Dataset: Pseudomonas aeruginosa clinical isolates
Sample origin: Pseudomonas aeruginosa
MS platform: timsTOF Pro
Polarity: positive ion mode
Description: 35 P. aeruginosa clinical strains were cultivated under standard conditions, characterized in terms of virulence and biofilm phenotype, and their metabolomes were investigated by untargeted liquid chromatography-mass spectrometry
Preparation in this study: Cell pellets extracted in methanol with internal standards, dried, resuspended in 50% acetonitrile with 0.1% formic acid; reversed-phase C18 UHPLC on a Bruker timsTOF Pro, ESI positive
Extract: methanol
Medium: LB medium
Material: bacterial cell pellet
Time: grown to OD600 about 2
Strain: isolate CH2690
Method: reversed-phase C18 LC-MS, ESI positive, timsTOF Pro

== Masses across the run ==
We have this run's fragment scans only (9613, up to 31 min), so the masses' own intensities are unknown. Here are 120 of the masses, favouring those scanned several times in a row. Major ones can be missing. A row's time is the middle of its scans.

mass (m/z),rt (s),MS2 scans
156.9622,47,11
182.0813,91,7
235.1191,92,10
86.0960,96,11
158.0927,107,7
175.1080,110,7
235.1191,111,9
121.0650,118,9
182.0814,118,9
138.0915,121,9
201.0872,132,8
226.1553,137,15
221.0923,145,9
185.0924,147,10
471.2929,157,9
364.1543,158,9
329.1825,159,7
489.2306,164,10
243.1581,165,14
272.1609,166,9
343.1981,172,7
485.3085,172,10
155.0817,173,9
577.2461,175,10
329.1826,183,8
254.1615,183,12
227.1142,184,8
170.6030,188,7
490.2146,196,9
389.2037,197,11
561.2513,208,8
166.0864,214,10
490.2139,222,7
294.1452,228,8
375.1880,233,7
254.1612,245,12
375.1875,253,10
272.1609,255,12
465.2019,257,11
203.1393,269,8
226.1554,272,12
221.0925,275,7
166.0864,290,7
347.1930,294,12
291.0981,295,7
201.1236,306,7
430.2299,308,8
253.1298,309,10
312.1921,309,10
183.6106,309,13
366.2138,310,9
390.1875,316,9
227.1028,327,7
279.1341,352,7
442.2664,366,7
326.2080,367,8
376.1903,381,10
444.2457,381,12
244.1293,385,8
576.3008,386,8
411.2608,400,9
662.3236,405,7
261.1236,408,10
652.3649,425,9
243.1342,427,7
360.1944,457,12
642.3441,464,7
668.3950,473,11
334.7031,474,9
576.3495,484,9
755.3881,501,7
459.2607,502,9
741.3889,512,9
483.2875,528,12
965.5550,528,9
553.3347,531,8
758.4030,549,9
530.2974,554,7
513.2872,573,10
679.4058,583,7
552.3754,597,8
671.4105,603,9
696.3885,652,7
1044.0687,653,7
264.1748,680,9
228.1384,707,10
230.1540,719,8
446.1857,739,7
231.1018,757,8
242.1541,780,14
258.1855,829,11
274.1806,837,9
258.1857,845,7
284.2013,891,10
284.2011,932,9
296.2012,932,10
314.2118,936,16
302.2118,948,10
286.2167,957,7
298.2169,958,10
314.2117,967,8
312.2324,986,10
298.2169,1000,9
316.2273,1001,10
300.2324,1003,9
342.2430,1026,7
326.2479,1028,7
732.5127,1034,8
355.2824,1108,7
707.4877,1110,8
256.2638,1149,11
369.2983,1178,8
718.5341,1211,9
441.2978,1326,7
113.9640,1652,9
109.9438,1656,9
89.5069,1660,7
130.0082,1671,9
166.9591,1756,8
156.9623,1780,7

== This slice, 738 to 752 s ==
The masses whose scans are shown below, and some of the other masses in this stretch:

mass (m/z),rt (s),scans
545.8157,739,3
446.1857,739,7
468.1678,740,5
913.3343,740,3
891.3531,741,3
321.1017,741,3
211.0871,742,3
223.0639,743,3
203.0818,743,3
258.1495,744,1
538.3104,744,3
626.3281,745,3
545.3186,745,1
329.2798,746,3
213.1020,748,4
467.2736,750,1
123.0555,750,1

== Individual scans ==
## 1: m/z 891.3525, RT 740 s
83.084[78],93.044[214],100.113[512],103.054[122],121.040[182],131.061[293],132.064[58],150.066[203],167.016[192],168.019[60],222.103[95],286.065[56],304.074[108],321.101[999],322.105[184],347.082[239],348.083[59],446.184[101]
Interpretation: Fragments with one fitting formula: 131.061 C8H7N2+, 103.054 C8H7+, 100.113 C6H14N+.

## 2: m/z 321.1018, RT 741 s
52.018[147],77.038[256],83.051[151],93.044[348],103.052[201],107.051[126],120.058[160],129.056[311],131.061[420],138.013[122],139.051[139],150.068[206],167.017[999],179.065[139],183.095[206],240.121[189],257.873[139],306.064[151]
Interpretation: [M+H]+ of C14H16N4O3S; a weak lead is Cc1cnc(C(=O)NCCc2ccc(S(N)(=O)=O)cc2)cn1 or something close to it. (p = 0.51).
Ranked candidates for C14H16N4O3S [M+H]+:
- Cc1cnc(C(=O)NCCc2ccc(S(N)(=O)=O)cc2)cn1, p=0.35
- other, p=0.65
Peaks:
- 52.018 = C3H2N+
- 77.038 = C6H5+
- 120.058 = C8H8O+•
- 131.061 = C8H7N2+
- 138.013 = C5H4N3S+
- 139.051 = C6H7N2O2+
- 150.068 = C9H10O2+•
- 167.017 = C8H7O2S+

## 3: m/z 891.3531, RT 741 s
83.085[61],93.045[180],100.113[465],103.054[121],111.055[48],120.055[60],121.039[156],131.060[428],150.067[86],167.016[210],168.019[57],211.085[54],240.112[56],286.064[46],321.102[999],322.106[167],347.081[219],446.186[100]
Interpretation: Fragments with one fitting formula: 131.060 C8H7N2+, 103.054 C8H7+, 100.113 C6H14N+, 93.045 C5H5N2+.

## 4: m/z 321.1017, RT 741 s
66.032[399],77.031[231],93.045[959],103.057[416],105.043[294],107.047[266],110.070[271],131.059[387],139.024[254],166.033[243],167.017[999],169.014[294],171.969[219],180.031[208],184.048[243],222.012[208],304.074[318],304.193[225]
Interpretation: Likely formula C14H16N4O3S ([M+H]+, ion C14H17N4O3S+). (p = 0.87).
Ranked candidates for C14H16N4O3S [M+H]+:
- Cc1cnc(C(=O)NCCc2ccc(S(N)(=O)=O)cc2)cn1, p=0.20
- Cc1cncc(C(=O)NCCc2ccc(S(N)(=O)=O)cc2)n1, p=0.07
- other, p=0.73
Peaks:
- 93.045 = C5H5N2+
- 103.057 = C5H11S+
- 107.047 = C5H5N3+•
- 166.033 = C8H8NOS+
- 167.017 = C8H7O2S+

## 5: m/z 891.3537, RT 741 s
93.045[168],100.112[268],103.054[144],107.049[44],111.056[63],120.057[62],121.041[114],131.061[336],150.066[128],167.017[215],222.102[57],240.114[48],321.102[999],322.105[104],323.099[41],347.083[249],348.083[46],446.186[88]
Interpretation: Fragments with one fitting formula: 131.061 C8H7N2+, 111.056 C5H7N2O+, 103.054 C8H7+, 100.112 C6H14N+, 93.045 C5H5N2+.

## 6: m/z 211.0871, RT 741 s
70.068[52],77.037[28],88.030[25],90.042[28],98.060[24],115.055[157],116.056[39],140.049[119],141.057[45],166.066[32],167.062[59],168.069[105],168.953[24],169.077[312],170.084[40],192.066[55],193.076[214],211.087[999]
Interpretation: [M+H]+ of C13H10N2O; a weak lead is 1-acetyl beta carboline, CC(=O)c1nccc2c1[nH]c1ccccc12 or something close to it. (p = 0.56).
Ranked candidates for C13H10N2O [M+H]+:
- 1-acetyl beta carboline, CC(=O)c1nccc2c1[nH]c1ccccc12, p=0.46
- 1-(1H-perimidin-2-yl)ethanone, CC(=O)C1=Nc2cccc3cccc(c23)N1, p=0.06
- 1-(9H-pyrido[3,4-b]indol-4-yl)ethanone, CC(=O)c1cncc2[nH]c3ccccc3c12, p=0.03
- other, p=0.45
Peaks:
- 115.055 = C9H7+
- 140.049 = C10H6N+
- 141.057 = C10H7N+•
- 166.066 = C12H8N+
- 169.077 = C11H9N2+
- 170.084 = C11H10N2+•
- 193.076 = C13H9N2+
- 211.087 = C13H11N2O+ (precursor)

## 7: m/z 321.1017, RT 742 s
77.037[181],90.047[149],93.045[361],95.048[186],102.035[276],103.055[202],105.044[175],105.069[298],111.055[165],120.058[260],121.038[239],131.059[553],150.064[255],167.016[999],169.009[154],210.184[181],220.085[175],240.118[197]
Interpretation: Likely formula C14H16N4O3S ([M+H]+, ion C14H17N4O3S+). (p = 0.84).
Ranked candidates for C14H16N4O3S [M+H]+:
- Cc1cnc(C(=O)NCCc2ccc(S(N)(=O)=O)cc2)cn1, p=0.32
- other, p=0.68
Peaks:
- 90.047 = C7H6+•
- 93.045 = C5H5N2+
- 95.048 = C4H5N3+•
- 102.035 = C7H4N+
- 103.055 = C8H7+
- 111.055 = C5H7N2O+
- 120.058 = C8H8O+•
- 167.016 = C8H7O2S+
- 220.085 = C11H12N2O3+•

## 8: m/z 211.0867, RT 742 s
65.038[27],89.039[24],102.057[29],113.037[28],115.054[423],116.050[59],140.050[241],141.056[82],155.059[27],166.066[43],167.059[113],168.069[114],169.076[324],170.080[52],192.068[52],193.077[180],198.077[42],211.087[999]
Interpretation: [M+H]+ of C13H10N2O; a weak lead is 1-acetyl beta carboline, CC(=O)c1nccc2c1[nH]c1ccccc12 or something close to it. (p = 0.57).
Ranked candidates for C13H10N2O [M+H]+:
- 1-acetyl beta carboline, CC(=O)c1nccc2c1[nH]c1ccccc12, p=0.47
- 1-(1H-perimidin-2-yl)ethanone, CC(=O)C1=Nc2cccc3cccc(c23)N1, p=0.06
- 1-(9H-pyrido[3,4-b]indol-4-yl)ethanone, CC(=O)c1cncc2[nH]c3ccccc3c12, p=0.03
- other, p=0.44
Peaks:
- 65.038 = C5H5+
- 89.039 = C7H5+
- 115.054 = C9H7+
- 116.050 = C8H6N+
- 140.050 = C10H6N+
- 166.066 = C12H8N+
- 168.069 = C11H8N2+•
- 169.076 = C11H9N2+
- 192.068 = C13H8N2+•
- 193.077 = C13H9N2+
- 211.087 = C13H11N2O+ (precursor)

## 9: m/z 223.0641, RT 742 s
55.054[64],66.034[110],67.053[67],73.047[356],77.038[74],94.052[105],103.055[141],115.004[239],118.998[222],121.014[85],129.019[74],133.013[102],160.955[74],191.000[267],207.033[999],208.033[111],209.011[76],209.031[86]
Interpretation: Ion formula probably C9H19S3+.

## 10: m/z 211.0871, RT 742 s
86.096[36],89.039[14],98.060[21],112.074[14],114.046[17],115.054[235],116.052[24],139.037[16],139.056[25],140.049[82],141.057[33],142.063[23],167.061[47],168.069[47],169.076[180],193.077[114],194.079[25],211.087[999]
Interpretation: [M+H]+ of C13H10N2O; a weak lead is 1-acetyl beta carboline, CC(=O)c1nccc2c1[nH]c1ccccc12 or something close to it. (p = 0.56).
Ranked candidates for C13H10N2O [M+H]+:
- 1-acetyl beta carboline, CC(=O)c1nccc2c1[nH]c1ccccc12, p=0.46
- 1-(1H-perimidin-2-yl)ethanone, CC(=O)C1=Nc2cccc3cccc(c23)N1, p=0.06
- 1-(9H-pyrido[3,4-b]indol-4-yl)ethanone, CC(=O)c1cncc2[nH]c3ccccc3c12, p=0.03
- other, p=0.45
Peaks:
- 89.039 = C7H5+
- 115.054 = C9H7+
- 140.049 = C10H6N+
- 141.057 = C10H7N+•
- 167.061 = C11H7N2+
- 168.069 = C11H8N2+•
- 169.076 = C11H9N2+
- 193.077 = C13H9N2+
- 211.087 = C13H11N2O+ (precursor)

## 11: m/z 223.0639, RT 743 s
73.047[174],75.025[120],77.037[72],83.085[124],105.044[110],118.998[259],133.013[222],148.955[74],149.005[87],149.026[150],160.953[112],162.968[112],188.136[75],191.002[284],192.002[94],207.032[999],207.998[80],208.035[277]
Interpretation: Ion formula probably C9H19S3+. A better scan would help confirm this.

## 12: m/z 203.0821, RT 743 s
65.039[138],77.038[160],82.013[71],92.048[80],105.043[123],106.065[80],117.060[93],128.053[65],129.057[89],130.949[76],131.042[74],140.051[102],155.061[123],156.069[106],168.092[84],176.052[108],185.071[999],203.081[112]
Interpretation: Tentatively Vasicinone, O=c1c2ccccc2nc2n1CCC2O (C11H10N2O2, [M+H]+). (p = 0.61).
Ranked candidates for C11H10N2O2 [M+H]+:
- Vasicinone, O=c1c2ccccc2nc2n1CCC2O, p=0.61
- other, p=0.39
Peaks:
- 65.039 = C5H5+
- 77.038 = C6H5+
- 106.065 = C7H8N+
- 155.061 = C10H7N2+
- 156.069 = C10H8N2+•
- 185.071 = C11H9N2O+
- 203.081 = C11H11N2O2+ (precursor)

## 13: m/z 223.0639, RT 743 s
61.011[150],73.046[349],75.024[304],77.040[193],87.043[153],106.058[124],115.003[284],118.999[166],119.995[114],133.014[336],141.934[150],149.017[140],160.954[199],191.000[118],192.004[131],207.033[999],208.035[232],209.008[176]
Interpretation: Ion formula probably C9H19S3+. A better scan would help confirm this. Much of the strong signal is not assigned to this ion.

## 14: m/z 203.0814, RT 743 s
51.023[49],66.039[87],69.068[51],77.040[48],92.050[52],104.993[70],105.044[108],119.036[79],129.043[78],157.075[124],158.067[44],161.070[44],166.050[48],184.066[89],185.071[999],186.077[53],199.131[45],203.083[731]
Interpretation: Tentatively Vasicinone, O=c1c2ccccc2nc2n1CCC2O (C11H10N2O2, [M+H]+). A better scan would help confirm this. (p = 0.54).
Ranked candidates for C11H10N2O2 [M+H]+:
- Vasicinone, O=c1c2ccccc2nc2n1CCC2O, p=0.54
- other, p=0.46
Peaks:
- 51.023 = C4H3+
- 77.040 = C6H5+
- 92.050 = C6H6N+
- 105.044 = C6H5N2+
- 185.071 = C11H9N2O+
- 203.083 = C11H11N2O2+ (precursor)

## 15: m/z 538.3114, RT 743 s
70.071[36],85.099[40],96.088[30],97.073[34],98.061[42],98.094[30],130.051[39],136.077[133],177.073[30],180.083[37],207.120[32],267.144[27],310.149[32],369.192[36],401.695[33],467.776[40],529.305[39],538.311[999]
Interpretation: Fragments with one fitting formula: 98.061 C5H8NO+.

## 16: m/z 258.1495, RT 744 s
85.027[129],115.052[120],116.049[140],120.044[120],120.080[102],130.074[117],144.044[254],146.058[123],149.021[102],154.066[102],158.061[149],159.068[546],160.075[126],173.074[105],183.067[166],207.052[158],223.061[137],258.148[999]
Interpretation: Likely formula C16H19NO2 ([M+H]+, ion C16H20NO2+).

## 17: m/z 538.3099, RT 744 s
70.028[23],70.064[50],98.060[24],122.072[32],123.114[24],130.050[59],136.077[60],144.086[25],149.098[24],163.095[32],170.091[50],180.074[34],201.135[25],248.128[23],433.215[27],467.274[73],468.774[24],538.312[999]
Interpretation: Fragments with one fitting formula: 130.050 C5H8NO3+, 70.028 C3H4NO+.

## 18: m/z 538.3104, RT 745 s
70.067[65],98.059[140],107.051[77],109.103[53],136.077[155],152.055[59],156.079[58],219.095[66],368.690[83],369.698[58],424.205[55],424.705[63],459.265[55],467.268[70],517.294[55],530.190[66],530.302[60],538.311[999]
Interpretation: No annotation.

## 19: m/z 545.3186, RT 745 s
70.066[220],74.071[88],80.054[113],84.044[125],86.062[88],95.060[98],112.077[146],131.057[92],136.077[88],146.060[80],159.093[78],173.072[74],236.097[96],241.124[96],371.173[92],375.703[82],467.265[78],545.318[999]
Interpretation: Fragments with one fitting formula: 95.060 C5H7N2+, 84.044 C4H6NO+.

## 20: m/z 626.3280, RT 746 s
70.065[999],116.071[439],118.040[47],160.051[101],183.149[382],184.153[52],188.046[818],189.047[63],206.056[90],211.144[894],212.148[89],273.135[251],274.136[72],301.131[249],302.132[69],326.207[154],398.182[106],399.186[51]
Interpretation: Fragments with one fitting formula: 116.071 C5H10NO2+, 70.065 C4H8N+.

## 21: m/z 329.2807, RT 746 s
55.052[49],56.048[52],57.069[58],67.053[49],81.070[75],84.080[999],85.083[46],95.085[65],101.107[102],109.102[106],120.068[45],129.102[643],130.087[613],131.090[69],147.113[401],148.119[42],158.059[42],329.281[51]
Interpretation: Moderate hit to Lys-C12:0, CCCCCCCCCCCC(=O)NC(CCCCN)C(=O)O; C18H36N2O3 as [M+H]+. The formula is firmer than the structure. Chain, branch and double-bond positions are not determined.
Peaks:
- 57.069 = C4H9+
- 67.053 = C5H7+
- 81.070 = C6H9+
- 84.080 = C5H10N+
- 95.085 = C7H11+
- 101.107 = C5H13N2+
- 109.102 = C8H13+
- 129.102 = C6H13N2O+
- 130.087 = C6H12NO2+
- 147.113 = C6H15N2O2+
- 329.281 = C18H37N2O3+ (precursor)

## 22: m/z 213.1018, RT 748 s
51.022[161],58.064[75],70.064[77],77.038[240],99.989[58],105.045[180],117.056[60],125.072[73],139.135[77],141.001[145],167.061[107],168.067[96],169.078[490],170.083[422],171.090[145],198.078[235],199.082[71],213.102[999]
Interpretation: The ion is C13H13N2O+. A better scan would help confirm this.

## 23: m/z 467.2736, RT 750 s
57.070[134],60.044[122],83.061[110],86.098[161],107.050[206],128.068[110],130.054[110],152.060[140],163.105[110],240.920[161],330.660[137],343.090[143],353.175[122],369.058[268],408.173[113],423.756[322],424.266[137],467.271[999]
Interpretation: Fragments with one fitting formula: 107.050 C7H7O+, 83.061 C4H7N2+, 60.044 C2H6NO+, 57.070 C4H9+.

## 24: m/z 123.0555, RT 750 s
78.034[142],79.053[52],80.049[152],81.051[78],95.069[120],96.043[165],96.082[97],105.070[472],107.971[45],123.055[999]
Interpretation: The ion is C6H7N2O+. A better scan would help confirm this.

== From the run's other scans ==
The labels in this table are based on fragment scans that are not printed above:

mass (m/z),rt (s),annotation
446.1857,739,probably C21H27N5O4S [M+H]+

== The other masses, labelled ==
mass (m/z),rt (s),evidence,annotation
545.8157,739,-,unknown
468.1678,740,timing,probably [M+Na]+ of the molecule that gives 446.1857 (C21H27N5O4S)
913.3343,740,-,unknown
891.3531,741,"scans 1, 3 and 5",unknown
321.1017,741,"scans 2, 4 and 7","tentatively Cc1cnc(C(=O)NCCc2ccc(S(N)(=O)=O)cc2)cn1 or an isomer, C14H16N4O3S [M+H]+"
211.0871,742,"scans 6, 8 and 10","tentatively 1-acetyl beta carboline or an isomer, C13H10N2O [M+H]+"
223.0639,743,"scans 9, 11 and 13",tentatively C9H19S3+
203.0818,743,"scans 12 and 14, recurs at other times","tentatively Vasicinone, C11H10N2O2 [M+H]+ (perhaps background, or a peak's tail)"
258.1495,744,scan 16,probably C16H19NO2 [M+H]+
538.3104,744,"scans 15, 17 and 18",unknown
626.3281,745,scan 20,unknown
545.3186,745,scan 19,unknown
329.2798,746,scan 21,"tentatively Lys-C12:0 or an isomer, C18H36N2O3 [M+H]+"
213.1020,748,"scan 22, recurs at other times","probably C13H13N2O+ (perhaps background, or a peak's tail)"
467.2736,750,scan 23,unknown
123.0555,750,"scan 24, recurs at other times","probably C6H7N2O+ (perhaps background, or a peak's tail)"

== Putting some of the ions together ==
- At 739 s, 2 masses probably come from one molecule, C21H27N5O4S: 446.1857 [M+H]+ and 468.1678 [M+Na]+.